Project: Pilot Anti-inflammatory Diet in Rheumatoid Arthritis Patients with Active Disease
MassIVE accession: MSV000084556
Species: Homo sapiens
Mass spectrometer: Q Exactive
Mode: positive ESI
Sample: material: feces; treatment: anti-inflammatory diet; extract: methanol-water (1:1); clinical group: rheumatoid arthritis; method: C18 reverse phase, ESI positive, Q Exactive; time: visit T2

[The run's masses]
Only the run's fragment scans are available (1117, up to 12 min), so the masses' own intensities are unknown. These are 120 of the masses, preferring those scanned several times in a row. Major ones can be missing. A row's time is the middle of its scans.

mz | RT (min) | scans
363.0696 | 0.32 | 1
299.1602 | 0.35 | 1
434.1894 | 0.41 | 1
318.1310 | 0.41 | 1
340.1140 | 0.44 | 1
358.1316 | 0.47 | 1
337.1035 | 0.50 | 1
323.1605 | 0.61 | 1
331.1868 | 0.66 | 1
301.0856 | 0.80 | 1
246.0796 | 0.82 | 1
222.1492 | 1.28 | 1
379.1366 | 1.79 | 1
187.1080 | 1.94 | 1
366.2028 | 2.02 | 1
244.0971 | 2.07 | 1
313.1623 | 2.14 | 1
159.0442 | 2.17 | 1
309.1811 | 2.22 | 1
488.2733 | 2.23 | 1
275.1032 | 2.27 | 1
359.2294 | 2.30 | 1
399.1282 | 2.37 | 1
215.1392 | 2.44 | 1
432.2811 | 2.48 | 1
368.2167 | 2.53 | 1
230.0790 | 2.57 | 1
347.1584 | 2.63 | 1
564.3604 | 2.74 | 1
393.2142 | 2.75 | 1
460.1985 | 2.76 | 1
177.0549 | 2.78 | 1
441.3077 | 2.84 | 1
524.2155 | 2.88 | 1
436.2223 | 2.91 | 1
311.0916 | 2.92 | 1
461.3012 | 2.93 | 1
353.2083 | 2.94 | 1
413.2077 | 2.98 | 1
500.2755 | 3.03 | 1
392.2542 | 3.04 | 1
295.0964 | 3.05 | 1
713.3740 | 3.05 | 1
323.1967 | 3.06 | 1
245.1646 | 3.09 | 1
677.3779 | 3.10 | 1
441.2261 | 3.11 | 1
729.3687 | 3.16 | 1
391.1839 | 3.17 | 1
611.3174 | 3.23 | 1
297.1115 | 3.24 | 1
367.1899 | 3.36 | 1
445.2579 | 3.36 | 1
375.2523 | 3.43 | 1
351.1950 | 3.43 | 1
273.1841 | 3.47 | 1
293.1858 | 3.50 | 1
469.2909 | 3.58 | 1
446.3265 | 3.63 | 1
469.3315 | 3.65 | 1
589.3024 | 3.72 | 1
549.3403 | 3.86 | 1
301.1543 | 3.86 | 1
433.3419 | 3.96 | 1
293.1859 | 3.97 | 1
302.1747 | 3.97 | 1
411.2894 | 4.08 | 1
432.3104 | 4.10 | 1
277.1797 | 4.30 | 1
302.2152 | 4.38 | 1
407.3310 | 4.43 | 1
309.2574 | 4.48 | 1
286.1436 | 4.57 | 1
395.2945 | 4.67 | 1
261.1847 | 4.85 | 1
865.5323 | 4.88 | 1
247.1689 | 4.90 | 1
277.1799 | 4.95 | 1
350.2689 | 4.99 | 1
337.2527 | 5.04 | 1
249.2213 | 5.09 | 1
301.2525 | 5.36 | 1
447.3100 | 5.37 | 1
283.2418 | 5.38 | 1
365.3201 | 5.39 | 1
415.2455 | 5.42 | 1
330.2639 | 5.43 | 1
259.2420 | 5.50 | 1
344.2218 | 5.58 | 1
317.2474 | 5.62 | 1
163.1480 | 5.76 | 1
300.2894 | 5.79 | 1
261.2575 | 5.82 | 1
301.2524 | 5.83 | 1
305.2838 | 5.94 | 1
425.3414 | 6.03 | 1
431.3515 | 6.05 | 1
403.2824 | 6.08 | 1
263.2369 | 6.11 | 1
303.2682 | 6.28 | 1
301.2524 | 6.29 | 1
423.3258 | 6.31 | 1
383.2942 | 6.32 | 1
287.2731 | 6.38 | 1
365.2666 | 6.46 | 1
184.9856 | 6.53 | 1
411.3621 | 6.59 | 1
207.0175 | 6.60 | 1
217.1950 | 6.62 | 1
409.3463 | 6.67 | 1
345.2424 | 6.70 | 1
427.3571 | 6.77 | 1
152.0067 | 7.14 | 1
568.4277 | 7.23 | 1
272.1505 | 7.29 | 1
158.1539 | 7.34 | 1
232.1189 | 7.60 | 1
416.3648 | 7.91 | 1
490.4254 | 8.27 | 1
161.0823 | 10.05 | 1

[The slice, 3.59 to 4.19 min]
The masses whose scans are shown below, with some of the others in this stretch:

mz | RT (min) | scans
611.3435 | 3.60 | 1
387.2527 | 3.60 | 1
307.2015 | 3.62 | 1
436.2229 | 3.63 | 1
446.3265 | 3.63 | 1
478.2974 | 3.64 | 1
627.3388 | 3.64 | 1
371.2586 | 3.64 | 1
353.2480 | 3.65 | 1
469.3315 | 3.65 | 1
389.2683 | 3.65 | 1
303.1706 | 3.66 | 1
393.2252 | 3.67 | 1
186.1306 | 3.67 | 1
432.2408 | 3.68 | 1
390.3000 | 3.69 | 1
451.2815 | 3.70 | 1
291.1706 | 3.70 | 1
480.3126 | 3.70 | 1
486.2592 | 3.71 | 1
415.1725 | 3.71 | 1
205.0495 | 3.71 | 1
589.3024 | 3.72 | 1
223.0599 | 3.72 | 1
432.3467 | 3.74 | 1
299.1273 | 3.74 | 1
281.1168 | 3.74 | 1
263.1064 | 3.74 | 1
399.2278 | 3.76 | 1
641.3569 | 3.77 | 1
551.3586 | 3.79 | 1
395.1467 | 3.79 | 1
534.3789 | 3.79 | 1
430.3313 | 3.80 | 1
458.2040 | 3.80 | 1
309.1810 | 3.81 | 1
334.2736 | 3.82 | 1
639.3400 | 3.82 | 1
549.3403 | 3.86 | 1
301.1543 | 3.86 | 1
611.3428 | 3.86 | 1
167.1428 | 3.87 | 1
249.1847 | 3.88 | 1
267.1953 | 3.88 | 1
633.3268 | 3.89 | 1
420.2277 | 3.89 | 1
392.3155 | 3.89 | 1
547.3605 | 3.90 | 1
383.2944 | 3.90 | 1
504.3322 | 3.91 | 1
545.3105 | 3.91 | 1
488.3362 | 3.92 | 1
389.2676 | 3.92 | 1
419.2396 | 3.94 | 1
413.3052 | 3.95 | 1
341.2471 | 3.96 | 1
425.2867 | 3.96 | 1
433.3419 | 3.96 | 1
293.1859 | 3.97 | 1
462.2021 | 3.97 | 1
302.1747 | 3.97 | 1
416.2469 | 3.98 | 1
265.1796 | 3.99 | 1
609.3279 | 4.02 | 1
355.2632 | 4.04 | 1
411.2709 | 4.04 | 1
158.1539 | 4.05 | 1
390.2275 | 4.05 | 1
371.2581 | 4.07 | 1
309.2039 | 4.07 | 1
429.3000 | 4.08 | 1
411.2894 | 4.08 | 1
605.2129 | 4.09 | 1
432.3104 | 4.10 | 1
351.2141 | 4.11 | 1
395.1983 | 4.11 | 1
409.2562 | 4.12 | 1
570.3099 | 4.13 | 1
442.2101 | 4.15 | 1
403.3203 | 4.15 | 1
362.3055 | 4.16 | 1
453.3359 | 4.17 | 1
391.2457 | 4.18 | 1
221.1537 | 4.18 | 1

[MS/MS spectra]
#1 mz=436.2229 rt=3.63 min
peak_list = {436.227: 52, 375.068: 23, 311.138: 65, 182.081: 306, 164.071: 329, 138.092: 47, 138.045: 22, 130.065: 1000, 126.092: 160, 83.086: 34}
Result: Tentative composition C25H30N3O4+.
Fragment ions: m/z 436.227 C25H30N3O4+ (precursor) | m/z 182.081 C9H12NO3+ | m/z 164.071 C9H10NO2+ | m/z 138.092 C8H12NO+ | m/z 130.065 C9H8N+ | m/z 126.092 C7H12NO+

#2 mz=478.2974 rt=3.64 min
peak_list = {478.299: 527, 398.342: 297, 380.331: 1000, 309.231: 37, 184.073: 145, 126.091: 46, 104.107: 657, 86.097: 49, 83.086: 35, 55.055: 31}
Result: Tentative composition C27H44NO4S+.
Fragment ions: m/z 478.299 C27H44NO4S+ (precursor) | m/z 398.342 C27H44NO+ | m/z 380.331 C27H42N+ | m/z 126.091 C7H12NO+ | m/z 104.107 C5H14NO+ | m/z 86.097 C5H12N+

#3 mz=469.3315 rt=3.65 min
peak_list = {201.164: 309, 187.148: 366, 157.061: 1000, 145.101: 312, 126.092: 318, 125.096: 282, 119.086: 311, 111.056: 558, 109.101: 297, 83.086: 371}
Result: Tentative formulas, best first: C22H49N2O6S+, score 0.51. Top candidate: [M+H]+ of C22H48N2O6S. Under C22H49N2O6S+: assigned ions: 201.164 C15H21+, 187.148 C14H19+, 157.061 C6H9N2O3+, 145.101 C11H13+, 126.092 C7H12NO+, 125.096 C8H13O+, 119.086 C9H11+, 111.056 C5H7N2O+, 109.101 C8H13+, 83.086 C6H11+.

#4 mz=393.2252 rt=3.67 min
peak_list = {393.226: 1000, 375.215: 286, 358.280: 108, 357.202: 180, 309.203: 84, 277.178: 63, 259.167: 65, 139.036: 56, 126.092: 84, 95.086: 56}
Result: Losses from the precursor: H2O to 375.215. Small ions: 126.092 C7H12NO+, 95.086 C7H11+.

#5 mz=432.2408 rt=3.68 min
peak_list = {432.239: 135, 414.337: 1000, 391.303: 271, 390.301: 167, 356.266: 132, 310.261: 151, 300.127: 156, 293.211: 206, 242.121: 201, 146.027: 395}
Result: Tentative composition C21H38NO6S+. This scan alone may not settle the call. Some main peaks are unassigned, so the spectrum may be mixed.

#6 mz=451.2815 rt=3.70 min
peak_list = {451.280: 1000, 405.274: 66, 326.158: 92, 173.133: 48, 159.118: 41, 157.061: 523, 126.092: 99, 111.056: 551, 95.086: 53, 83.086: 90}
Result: The ion is C27H40NaO4+. Another ion of the same compound would help confirm this.

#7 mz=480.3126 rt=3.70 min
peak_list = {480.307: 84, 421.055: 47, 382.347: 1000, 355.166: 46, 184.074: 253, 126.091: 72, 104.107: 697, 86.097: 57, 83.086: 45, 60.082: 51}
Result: Small ions: 126.091 C7H12NO+, 104.107 C5H14NO+, 86.097 C5H12N+. Commonly read as 104.107 (choline), though other structures fit.

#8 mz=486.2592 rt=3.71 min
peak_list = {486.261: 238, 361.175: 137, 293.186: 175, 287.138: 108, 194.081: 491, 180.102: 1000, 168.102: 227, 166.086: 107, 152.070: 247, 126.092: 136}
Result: Ion C26H36N3O6+, likely [M+H]+ of C26H35N3O6; structure open.
Fragment ions: m/z 486.261 C26H36N3O6+ (precursor) | m/z 293.186 C16H25N2O3+ | m/z 194.081 C10H12NO3+ | m/z 180.102 C10H14NO2+ | m/z 168.102 C9H14NO2+ | m/z 166.086 C9H12NO2+ | m/z 152.070 C8H10NO2+ | m/z 126.092 C7H12NO+
Chance of each structure for C26H35N3O6 [M+H]+: CCC1C(=O)NC(Cc2[nH]c(Cc3[nH]c(C=O)c(C)c3CCC(=O)O)c(CCC(=O)O)c2C)C1C (in silico) 12% | none of these 88%

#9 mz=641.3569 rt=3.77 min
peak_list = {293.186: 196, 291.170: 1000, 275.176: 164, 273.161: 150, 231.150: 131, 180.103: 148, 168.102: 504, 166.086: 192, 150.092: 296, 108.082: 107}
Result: Small ions: 150.092 C9H12NO+, 108.082 C7H10N+.

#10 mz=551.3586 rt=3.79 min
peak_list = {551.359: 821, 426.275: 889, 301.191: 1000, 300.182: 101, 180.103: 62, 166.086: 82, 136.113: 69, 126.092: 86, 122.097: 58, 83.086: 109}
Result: Tentative composition C32H47N4O4+.
Fragment ions: m/z 551.359 C32H47N4O4+ (precursor) | m/z 426.275 C25H36N3O3+ | m/z 301.191 C18H25N2O2+ | m/z 180.103 C10H14NO2+ | m/z 166.086 C9H12NO2+ | m/z 136.113 C9H14N+ | m/z 126.092 C7H12NO+ | m/z 122.097 C8H12N+ | m/z 83.086 C6H11+

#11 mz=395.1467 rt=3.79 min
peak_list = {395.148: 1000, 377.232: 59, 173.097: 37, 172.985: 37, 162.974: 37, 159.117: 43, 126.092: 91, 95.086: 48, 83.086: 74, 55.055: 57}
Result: Tentative composition C21H24NaO6+. Another ion of the same compound would help confirm this.
Fragment ions: m/z 395.148 C21H24NaO6+ (precursor) | m/z 173.097 C12H13O+ | m/z 159.117 C12H15+ | m/z 95.086 C7H11+ | m/z 83.086 C6H11+ | m/z 55.055 C4H7+

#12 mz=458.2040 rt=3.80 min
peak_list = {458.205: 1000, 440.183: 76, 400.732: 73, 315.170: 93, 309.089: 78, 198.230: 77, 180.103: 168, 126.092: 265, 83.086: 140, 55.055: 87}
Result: Tentative composition C25H29N3NaO4+. Another ion of the same compound would help confirm this.
Fragment ions: m/z 458.205 C25H29N3NaO4+ (precursor) | m/z 315.170 C16H24N2NaO3+ | m/z 180.103 C10H14NO2+ | m/z 126.092 C7H12NO+ | m/z 83.086 C6H11+ | m/z 55.055 C4H7+

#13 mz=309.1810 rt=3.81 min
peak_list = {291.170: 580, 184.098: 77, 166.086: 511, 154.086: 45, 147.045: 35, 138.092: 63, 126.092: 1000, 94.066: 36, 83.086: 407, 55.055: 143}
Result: Tentative composition C16H25N2O4+. This spectrum alone may not be enough to confirm it.
Fragment ions: m/z 291.170 C16H23N2O3+ | m/z 184.098 C9H14NO3+ | m/z 166.086 C9H12NO2+ | m/z 154.086 C8H12NO2+ | m/z 138.092 C8H12NO+ | m/z 126.092 C7H12NO+ | m/z 83.086 C6H11+ | m/z 55.055 C4H7+

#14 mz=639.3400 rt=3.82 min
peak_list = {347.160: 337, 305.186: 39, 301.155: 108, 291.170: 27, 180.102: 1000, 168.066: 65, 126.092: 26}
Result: Ion C34H47N4O8+, likely [M+H]+ of C34H46N4O8; structure open.
Fragment ions: m/z 347.160 C18H23N2O5+ | m/z 301.155 C17H21N2O3+ | m/z 180.102 C10H14NO2+ | m/z 168.066 C8H10NO3+

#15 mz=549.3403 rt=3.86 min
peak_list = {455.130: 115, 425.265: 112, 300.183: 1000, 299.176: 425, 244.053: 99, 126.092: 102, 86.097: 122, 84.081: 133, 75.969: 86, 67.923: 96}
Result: Small ions: 126.092 C7H12NO+, 86.097 C5H12N+, 84.081 C5H10N+.

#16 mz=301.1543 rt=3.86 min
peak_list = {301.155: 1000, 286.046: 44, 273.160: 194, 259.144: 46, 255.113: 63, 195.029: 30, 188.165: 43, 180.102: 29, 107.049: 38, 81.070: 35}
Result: Tentative composition C17H21N2O3+. May be an in-source fragment.
Fragment ions: m/z 301.155 C17H21N2O3+ (precursor) | m/z 273.160 C16H21N2O2+ | m/z 259.144 C15H19N2O2+ | m/z 255.113 C15H15N2O2+ | m/z 180.102 C10H14NO2+ | m/z 107.049 C7H7O+ | m/z 81.070 C6H9+

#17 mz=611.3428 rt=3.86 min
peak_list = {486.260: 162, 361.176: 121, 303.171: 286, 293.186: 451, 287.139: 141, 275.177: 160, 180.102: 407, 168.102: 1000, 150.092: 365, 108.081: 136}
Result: Ion C33H47N4O7+, likely [M+H]+ of C33H46N4O7; structure open.
Fragment ions: m/z 486.260 C26H36N3O6+ | m/z 361.176 C19H25N2O5+ | m/z 303.171 C17H23N2O3+ | m/z 293.186 C16H25N2O3+ | m/z 287.139 C16H19N2O3+ | m/z 275.177 C16H23N2O2+ | m/z 180.102 C10H14NO2+ | m/z 168.102 C9H14NO2+ | m/z 150.092 C9H12NO+ | m/z 108.081 C7H10N+

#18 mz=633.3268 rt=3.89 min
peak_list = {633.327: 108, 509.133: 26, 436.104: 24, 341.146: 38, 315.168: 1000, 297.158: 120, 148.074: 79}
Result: Appears at about the same time as scan 17, and the two masses fit one molecule, C33H46N4O7, as [M+H]+ there and [M+Na]+ here. That would make the ion C33H46N4NaO7+.
Fragment ions: m/z 633.327 C33H46N4NaO7+ (precursor) | m/z 297.158 C16H22N2NaO2+ | m/z 148.074 C7H11NNaO+

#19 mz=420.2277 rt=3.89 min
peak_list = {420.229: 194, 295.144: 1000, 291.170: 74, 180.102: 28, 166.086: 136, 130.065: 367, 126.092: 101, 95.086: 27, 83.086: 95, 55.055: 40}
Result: Tentative composition C25H30N3O3+.
Fragment ions: m/z 420.229 C25H30N3O3+ (precursor) | m/z 295.144 C18H19N2O2+ | m/z 291.170 C16H23N2O3+ | m/z 166.086 C9H12NO2+ | m/z 130.065 C9H8N+ | m/z 126.092 C7H12NO+ | m/z 83.086 C6H11+

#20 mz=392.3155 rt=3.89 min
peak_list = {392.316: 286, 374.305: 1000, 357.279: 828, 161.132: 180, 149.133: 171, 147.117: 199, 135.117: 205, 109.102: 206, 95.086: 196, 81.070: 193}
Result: [M+H]+ of C24H41NO3; a weak lead is CC(CCC(=O)O)C1CCC2C3C(O)CC4CC(N)CCC4(C)C3CCC12C or something close to it. Likely class: Steroids and steroid derivatives.
Fragment ions: m/z 392.316 C24H42NO3+ (precursor) | m/z 374.305 C24H40NO2+ | m/z 357.279 C24H37O2+ | m/z 161.132 C12H17+ | m/z 149.133 C11H17+ | m/z 147.117 C11H15+ | m/z 135.117 C10H15+ | m/z 109.102 C8H13+ | m/z 95.086 C7H11+ | m/z 81.070 C6H9+
Chance of each structure for C24H41NO3 [M+H]+: CC(CCC(=O)O)C1CCC2C3C(O)CC4CC(N)CCC4(C)C3CCC12C 12% | CC(CCC(=O)O)C1CCC2C3CCC4CC(N)CCC4(C)C3CC(O)C12C 8% | none of these 80%

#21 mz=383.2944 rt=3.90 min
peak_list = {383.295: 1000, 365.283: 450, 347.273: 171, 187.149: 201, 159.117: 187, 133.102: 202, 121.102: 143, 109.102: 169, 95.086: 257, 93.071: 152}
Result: The ion is C26H39O2+.
Fragment ions: m/z 383.295 C26H39O2+ (precursor) | m/z 347.273 C26H35+ | m/z 187.149 C14H19+ | m/z 159.117 C12H15+ | m/z 133.102 C10H13+ | m/z 121.102 C9H13+ | m/z 109.102 C8H13+ | m/z 95.086 C7H11+ | m/z 93.071 C7H9+
Chance of each structure: CC(=O)CCCC(C)C1CCC2C3=CC=C4CC(O)CC(O)C4(C)C3CCC21C as [M+H-H2O]+ 10% | CC(C=CC(C)C1CC(O)C2=C3CC(O)C4CC(O)CCC4(C)C3CCC21C)CO as [M+H-2H2O]+ 3% | none of these 87%

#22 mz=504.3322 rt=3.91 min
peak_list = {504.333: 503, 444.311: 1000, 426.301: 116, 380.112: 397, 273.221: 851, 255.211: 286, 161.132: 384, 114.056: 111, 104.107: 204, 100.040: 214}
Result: Ion C29H46NO6+, likely [M+H]+ of C29H45NO6; structure open.
Fragment ions: m/z 504.333 C29H46NO6+ (precursor) | m/z 444.311 C27H42NO4+ | m/z 426.301 C27H40NO3+ | m/z 273.221 C19H29O+ | m/z 255.211 C19H27+ | m/z 161.132 C12H17+ | m/z 114.056 C5H8NO2+ | m/z 104.107 C5H14NO+ | m/z 100.040 C4H6NO2+
Chance of each structure for C29H45NO6 [M+H]+: CC(=O)OC1CC(C(=O)O)CNC12OC1CC3C4CCC5CC(O)CCC5(C)C4CCC3(C)C1C2C (in silico) 11% | none of these 89%

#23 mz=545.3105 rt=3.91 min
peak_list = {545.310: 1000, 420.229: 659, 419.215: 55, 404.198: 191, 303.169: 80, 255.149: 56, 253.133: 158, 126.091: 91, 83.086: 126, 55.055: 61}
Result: Small ions: 83.086 C6H11+, 55.055 C4H7+.

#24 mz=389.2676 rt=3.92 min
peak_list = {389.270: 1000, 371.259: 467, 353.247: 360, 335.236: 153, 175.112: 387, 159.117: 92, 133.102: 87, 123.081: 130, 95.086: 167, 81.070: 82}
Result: Ion C24H37O4+, likely [M+H]+ of C24H36O4; structure open.
Fragment ions: m/z 389.270 C24H37O4+ (precursor) | m/z 371.259 C24H35O3+ | m/z 353.247 C24H33O2+ | m/z 175.112 C12H15O+ | m/z 159.117 C12H15+ | m/z 133.102 C10H13+ | m/z 123.081 C8H11O+ | m/z 95.086 C7H11+ | m/z 81.070 C6H9+
Chance of each structure for C24H36O4 [M+H]+: 3beta-Hydroxy-7-oxochol-5-en-24-oic Acid, CC(CCC(=O)O)C1CCC2C3C(=O)C=C4CC(O)CCC4(C)C3CCC12C 11% | 3,6-Diketocholanic acid, CC(CCC(=O)O)C1CCC2C3CC(=O)C4CC(=O)CCC4(C)C3CCC12C 7% | 3beta-Hydroxy-11-oxo-5beta-chol-8-en-24-oic Acid, CC(CCC(=O)O)C1CCC2C3=C(C(=O)CC21C)C1(C)CCC(O)CC1CC3 6% | none of these 76%

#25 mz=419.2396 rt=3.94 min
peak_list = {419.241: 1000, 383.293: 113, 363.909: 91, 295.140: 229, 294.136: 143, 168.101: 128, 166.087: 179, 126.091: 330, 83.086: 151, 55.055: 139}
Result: Small ions: 126.091 C7H12NO+, 83.086 C6H11+. Tentative formulas, best first: C19H35N2O8+, score 0.22.

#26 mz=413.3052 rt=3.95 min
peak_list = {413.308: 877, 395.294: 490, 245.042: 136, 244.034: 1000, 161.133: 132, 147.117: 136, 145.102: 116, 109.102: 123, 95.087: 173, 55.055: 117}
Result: Tentative composition C27H41O3+.
Fragment ions: m/z 413.308 C27H41O3+ (precursor) | m/z 395.294 C27H39O2+ | m/z 161.133 C12H17+ | m/z 147.117 C11H15+ | m/z 145.102 C11H13+ | m/z 109.102 C8H13+ | m/z 95.087 C7H11+ | m/z 55.055 C4H7+
Chance of each structure: CC=C1C(=O)C2(C)C(CCC3(C)C(C(C)CCC(=O)O)CCC32)C2(C)CCC(O)CC12 as [M+H-H2O]+ 6% | CC=CC1C(=O)C2C3CCC(C(C)CCC(=O)O)C3(C)CCC2C2(C)CCC(O)CC12 as [M+H-H2O]+ 5% | CC(C=CC(=O)O)C1CCC2(C)C3=CCC4C(C)(C)C(=O)CCC4(C)C3CCC12C as [M+H]+ 4% | CCC1C(=C=O)C2C3CCC(C(C)CCC(=O)O)C3(C)CCC2C2(C)CCC(O)CC12 as [M+H-H2O]+ 4% | none of these 81%

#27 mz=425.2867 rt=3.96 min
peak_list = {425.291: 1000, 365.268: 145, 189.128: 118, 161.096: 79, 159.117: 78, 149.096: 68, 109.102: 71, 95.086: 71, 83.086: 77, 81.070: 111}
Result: Small ions: 159.117 C12H15+, 149.096 C10H13O+, 109.102 C8H13+, 95.086 C7H11+, 83.086 C6H11+, 81.070 C6H9+.

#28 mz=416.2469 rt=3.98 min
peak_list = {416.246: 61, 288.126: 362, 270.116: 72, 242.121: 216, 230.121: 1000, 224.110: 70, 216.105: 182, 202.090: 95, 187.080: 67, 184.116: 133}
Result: Tentative formulas, best first: C21H38NO5S+, score 0.84. Top candidate: [M+H]+ of C21H37NO5S. Under C21H38NO5S+: fragments: 288.126 C13H22NO4S+, 270.116 C13H20NO3S+, 242.121 C12H20NO2S+, 230.121 C11H20NO2S+, 224.110 C12H18NOS+, 216.105 C10H18NO2S+, 202.090 C9H16NO2S+, 187.080 C9H15O2S+, 184.116 C10H18NS+.

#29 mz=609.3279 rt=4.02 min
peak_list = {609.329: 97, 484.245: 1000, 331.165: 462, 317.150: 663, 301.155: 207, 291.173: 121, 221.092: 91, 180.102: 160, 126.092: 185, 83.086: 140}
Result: Ion C33H45N4O7+, likely [M+H]+ of C33H44N4O7; structure open.
Fragment ions: m/z 609.329 C33H45N4O7+ (precursor) | m/z 484.245 C26H34N3O6+ | m/z 331.165 C18H23N2O4+ | m/z 317.150 C17H21N2O4+ | m/z 301.155 C17H21N2O3+ | m/z 291.173 C19H21N3+• | m/z 221.092 C11H13N2O3+ | m/z 180.102 C10H14NO2+ | m/z 126.092 C7H12NO+ | m/z 83.086 C6H11+

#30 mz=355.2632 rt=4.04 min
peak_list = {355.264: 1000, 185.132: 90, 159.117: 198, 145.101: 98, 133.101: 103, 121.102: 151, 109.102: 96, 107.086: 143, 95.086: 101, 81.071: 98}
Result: Ion C24H35O2+, likely [M+H-2H2O]+ of C24H38O4; structure open.
Fragment ions: m/z 355.264 C24H35O2+ (precursor) | m/z 185.132 C14H17+ | m/z 159.117 C12H15+ | m/z 145.101 C11H13+ | m/z 133.101 C10H13+ | m/z 121.102 C9H13+ | m/z 109.102 C8H13+ | m/z 107.086 C8H11+ | m/z 95.086 C7H11+ | m/z 81.071 C6H9+

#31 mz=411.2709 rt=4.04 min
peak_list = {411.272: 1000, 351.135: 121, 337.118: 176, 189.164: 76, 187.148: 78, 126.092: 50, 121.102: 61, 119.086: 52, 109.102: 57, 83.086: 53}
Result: Small ions: 126.092 C7H12NO+, 121.102 C9H13+, 119.086 C9H11+, 83.086 C6H11+.

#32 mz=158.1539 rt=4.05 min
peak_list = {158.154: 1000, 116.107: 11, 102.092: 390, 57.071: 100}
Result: Ion C9H20NO+, likely [M+H]+ of C9H19NO; structure open.
Fragment ions: m/z 158.154 C9H20NO+ (precursor) | m/z 102.092 C5H12NO+ | m/z 57.071 C4H9+

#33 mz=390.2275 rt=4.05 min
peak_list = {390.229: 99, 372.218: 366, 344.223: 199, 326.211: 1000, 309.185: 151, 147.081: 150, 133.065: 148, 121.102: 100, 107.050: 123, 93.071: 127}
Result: The ion is C22H32NO5+.
Fragment ions: m/z 390.229 C22H32NO5+ (precursor) | m/z 372.218 C22H30NO4+ | m/z 344.223 C21H30NO3+ | m/z 326.211 C21H28NO2+ | m/z 309.185 C21H25O2+ | m/z 147.081 C10H11O+ | m/z 133.065 C9H9O+ | m/z 121.102 C9H13+ | m/z 107.050 C7H7O+ | m/z 93.071 C7H9+

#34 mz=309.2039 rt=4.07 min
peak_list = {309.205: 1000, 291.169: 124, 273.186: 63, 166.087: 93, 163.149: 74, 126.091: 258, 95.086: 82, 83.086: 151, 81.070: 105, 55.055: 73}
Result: Small ions: 95.086 C7H11+, 83.086 C6H11+, 81.070 C6H9+.

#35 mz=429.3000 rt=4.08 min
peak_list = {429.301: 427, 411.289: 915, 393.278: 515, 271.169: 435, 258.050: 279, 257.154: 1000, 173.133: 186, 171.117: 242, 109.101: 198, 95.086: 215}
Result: The ion is C27H41O4+.
Fragment ions: m/z 429.301 C27H41O4+ (precursor) | m/z 411.289 C27H39O3+ | m/z 393.278 C27H37O2+ | m/z 271.169 C18H23O2+ | m/z 257.154 C17H21O2+ | m/z 173.133 C13H17+ | m/z 171.117 C13H15+ | m/z 109.101 C8H13+ | m/z 95.086 C7H11+

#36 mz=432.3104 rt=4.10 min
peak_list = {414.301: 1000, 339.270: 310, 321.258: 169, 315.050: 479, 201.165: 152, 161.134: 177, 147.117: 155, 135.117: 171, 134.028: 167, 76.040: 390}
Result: Likely glycodeoxycholic acid, CC(CCC(=O)NCC(=O)O)C1CCC2C3CCC4CC(O)CCC4(C)C3CC(O)C12C or a close isomer (C26H43NO5, [M+H-H2O]+). Likely class: Steroids and steroid derivatives.
Fragment ions: m/z 414.301 C26H40NO3+ | m/z 339.270 C24H35O+ | m/z 321.258 C24H33+ | m/z 201.165 C15H21+ | m/z 161.134 C12H17+ | m/z 147.117 C11H15+ | m/z 135.117 C10H15+ | m/z 76.040 C2H6NO2+
Chance of each structure for C26H43NO5 [M+H-H2O]+: glycodeoxycholic acid, CC(CCC(=O)NCC(=O)O)C1CCC2C3CCC4CC(O)CCC4(C)C3CC(O)C12C 48% | Glycoursodeoxycholic acid, CC(CCC(=O)NCC(=O)O)C1CCC2C3C(O)CC4CC(O)CCC4(C)C3CCC12C 8% | Glycohyodeoxycholic acid, CC(CCC(=O)NCC(=O)O)C1CCC2C3CC(O)C4CC(O)CCC4(C)C3CCC12C 5% | none of these 39%

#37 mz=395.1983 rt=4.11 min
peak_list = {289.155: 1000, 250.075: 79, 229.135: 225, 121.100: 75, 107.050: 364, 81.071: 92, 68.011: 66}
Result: Ion C23H27N2O4+, likely [M+H]+ of C23H26N2O4; structure open.
Fragment ions: m/z 289.155 C16H21N2O3+ | m/z 229.135 C14H17N2O+ | m/z 107.050 C7H7O+ | m/z 81.071 C6H9+

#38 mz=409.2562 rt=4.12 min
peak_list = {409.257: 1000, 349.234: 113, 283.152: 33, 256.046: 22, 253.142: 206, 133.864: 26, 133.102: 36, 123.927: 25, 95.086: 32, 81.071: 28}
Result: Small ions: 133.102 C10H13+, 95.086 C7H11+.

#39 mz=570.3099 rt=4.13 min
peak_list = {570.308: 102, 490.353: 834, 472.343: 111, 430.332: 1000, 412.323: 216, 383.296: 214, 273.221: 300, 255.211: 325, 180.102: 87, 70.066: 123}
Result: Ion C29H48NO8S+, likely [M+H]+ of C29H47NO8S; structure open.
Fragment ions: m/z 570.308 C29H48NO8S+ (precursor) | m/z 490.353 C29H48NO5+ | m/z 472.343 C29H46NO4+ | m/z 430.332 C27H44NO3+ | m/z 412.323 C27H42NO2+ | m/z 383.296 C26H39O2+ | m/z 273.221 C19H29O+ | m/z 255.211 C19H27+ | m/z 180.102 C10H14NO2+ | m/z 70.066 C4H8N+

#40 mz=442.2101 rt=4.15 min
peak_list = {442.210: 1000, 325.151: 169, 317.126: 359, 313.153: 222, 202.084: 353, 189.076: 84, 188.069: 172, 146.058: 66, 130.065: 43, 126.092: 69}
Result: Ion C25H29N3NaO3+, likely [M+Na]+ of C25H29N3O3; structure open.
Fragment ions: m/z 442.210 C25H29N3NaO3+ (precursor) | m/z 317.126 C18H18N2NaO2+ | m/z 313.153 C16H22N2NaO3+ | m/z 202.084 C10H13NNaO2+ | m/z 189.076 C9H12NNaO2+• | m/z 188.069 C9H11NNaO2+ | m/z 146.058 C7H9NNaO+ | m/z 130.065 C9H8N+ | m/z 126.092 C7H12NO+

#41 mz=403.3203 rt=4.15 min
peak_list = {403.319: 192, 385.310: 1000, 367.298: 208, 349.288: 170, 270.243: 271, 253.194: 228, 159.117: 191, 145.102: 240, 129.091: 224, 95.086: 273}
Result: The ion is C26H43O3+. Likely class: Steroids and steroid derivatives.
Fragment ions: m/z 403.319 C26H43O3+ (precursor) | m/z 385.310 C26H41O2+ | m/z 159.117 C12H15+ | m/z 145.102 C11H13+ | m/z 129.091 C7H13O2+ | m/z 95.086 C7H11+

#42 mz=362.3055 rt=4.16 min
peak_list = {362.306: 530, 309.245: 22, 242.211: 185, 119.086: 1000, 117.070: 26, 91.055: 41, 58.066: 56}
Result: The ion is C23H40NO2+.
Fragment ions: m/z 362.306 C23H40NO2+ (precursor) | m/z 242.211 C14H28NO2+ | m/z 119.086 C9H11+ | m/z 91.055 C7H7+ | m/z 58.066 C3H8N+

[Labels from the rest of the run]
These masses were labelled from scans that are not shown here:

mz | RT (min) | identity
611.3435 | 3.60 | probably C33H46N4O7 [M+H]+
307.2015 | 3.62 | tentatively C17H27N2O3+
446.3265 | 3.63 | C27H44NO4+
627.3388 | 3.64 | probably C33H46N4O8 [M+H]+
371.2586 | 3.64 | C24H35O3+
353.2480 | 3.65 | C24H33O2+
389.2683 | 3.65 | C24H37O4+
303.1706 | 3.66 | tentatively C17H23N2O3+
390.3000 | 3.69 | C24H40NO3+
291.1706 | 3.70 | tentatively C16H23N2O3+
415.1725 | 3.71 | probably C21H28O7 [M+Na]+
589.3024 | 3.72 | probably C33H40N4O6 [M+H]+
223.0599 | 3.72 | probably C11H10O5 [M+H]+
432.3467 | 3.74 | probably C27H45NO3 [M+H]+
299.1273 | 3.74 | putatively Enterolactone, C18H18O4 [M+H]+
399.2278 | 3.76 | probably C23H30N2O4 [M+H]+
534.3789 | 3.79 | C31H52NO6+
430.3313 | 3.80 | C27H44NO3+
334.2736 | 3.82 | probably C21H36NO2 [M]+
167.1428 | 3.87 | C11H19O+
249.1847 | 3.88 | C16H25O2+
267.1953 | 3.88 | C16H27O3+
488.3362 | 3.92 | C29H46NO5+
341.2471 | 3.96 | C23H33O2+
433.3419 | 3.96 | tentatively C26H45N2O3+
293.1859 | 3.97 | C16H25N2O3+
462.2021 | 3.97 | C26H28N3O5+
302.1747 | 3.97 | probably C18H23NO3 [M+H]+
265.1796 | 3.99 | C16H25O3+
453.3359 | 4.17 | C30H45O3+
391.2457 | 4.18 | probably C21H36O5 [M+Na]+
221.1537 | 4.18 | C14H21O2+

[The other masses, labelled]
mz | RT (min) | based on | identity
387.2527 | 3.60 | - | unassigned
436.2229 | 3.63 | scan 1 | tentatively C25H30N3O4+
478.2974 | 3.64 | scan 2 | tentatively C27H44NO4S+
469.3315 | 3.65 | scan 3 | unassigned
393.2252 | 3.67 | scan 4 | unassigned
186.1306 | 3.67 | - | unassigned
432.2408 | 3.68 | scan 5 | tentatively C21H38NO6S+ (the spectrum may be mixed)
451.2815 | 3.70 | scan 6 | probably C27H40NaO4+
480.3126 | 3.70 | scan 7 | unassigned
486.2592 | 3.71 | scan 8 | probably C26H35N3O6 [M+H]+
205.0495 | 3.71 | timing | probably [M+H-H2O]+ of the molecule that gives 223.0599 (C11H10O5)
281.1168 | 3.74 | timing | probably [M+H-H2O]+ of the molecule that gives 299.1273 (putatively Enterolactone)
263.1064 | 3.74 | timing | probably [M+H-2H2O]+ of the molecule that gives 299.1273 (putatively Enterolactone)
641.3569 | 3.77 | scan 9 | unassigned
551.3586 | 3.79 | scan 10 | tentatively C32H47N4O4+
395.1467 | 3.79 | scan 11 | tentatively C21H24NaO6+
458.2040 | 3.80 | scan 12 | tentatively C25H29N3NaO4+
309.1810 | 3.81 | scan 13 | tentatively C16H25N2O4+
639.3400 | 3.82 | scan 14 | probably C34H46N4O8 [M+H]+
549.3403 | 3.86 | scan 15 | unassigned
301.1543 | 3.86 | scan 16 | tentatively C17H21N2O3+
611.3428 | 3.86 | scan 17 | probably C33H46N4O7 [M+H]+
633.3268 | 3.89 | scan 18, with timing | probably [M+Na]+ of the molecule that gives 611.3428 (C33H46N4O7)
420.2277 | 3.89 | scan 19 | tentatively C25H30N3O3+
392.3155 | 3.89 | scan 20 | tentatively CC(CCC(=O)O)C1CCC2C3C(O)CC4CC(N)CCC4(C)C3CCC12C or an isomer, C24H41NO3 [M+H]+
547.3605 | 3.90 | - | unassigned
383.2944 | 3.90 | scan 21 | C26H39O2+
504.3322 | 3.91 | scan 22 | probably C29H45NO6 [M+H]+
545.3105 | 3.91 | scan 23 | unassigned
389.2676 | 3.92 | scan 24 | probably C24H36O4 [M+H]+
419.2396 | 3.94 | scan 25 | unassigned
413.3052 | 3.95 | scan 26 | tentatively C27H41O3+
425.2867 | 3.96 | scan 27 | unassigned
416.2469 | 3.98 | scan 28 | unassigned
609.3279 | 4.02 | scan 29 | probably C33H44N4O7 [M+H]+
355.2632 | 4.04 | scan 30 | probably C24H38O4 [M+H-2H2O]+
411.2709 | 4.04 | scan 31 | unassigned
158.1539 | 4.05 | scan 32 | probably C9H19NO [M+H]+
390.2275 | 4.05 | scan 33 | C22H32NO5+
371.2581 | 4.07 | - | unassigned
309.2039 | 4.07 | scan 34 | unassigned
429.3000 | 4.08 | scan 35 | C27H41O4+
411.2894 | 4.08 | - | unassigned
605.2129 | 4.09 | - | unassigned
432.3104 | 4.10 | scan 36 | likely glycodeoxycholic acid or an isomer, C26H43NO5 [M+H-H2O]+
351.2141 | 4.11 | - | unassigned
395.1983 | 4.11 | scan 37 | probably C23H26N2O4 [M+H]+
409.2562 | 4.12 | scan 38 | unassigned
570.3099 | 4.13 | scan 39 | probably C29H47NO8S [M+H]+
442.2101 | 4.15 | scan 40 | probably C25H29N3O3 [M+Na]+
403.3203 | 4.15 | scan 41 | C26H43O3+
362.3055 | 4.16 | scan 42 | C23H40NO2+

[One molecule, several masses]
- At 3.72 min, 2 masses probably come from one molecule, C11H10O5: 223.0599 [M+H]+ and 205.0495 [M+H-H2O]+.
- At 3.74 min, 3 masses probably come from one molecule, putatively Enterolactone (C18H18O4): 299.1273 [M+H]+, 281.1168 [M+H-H2O]+ and 263.1064 [M+H-2H2O]+.
- At 3.86 min, 2 masses probably come from one molecule, C33H46N4O7: 611.3428 [M+H]+ and 633.3268 [M+Na]+.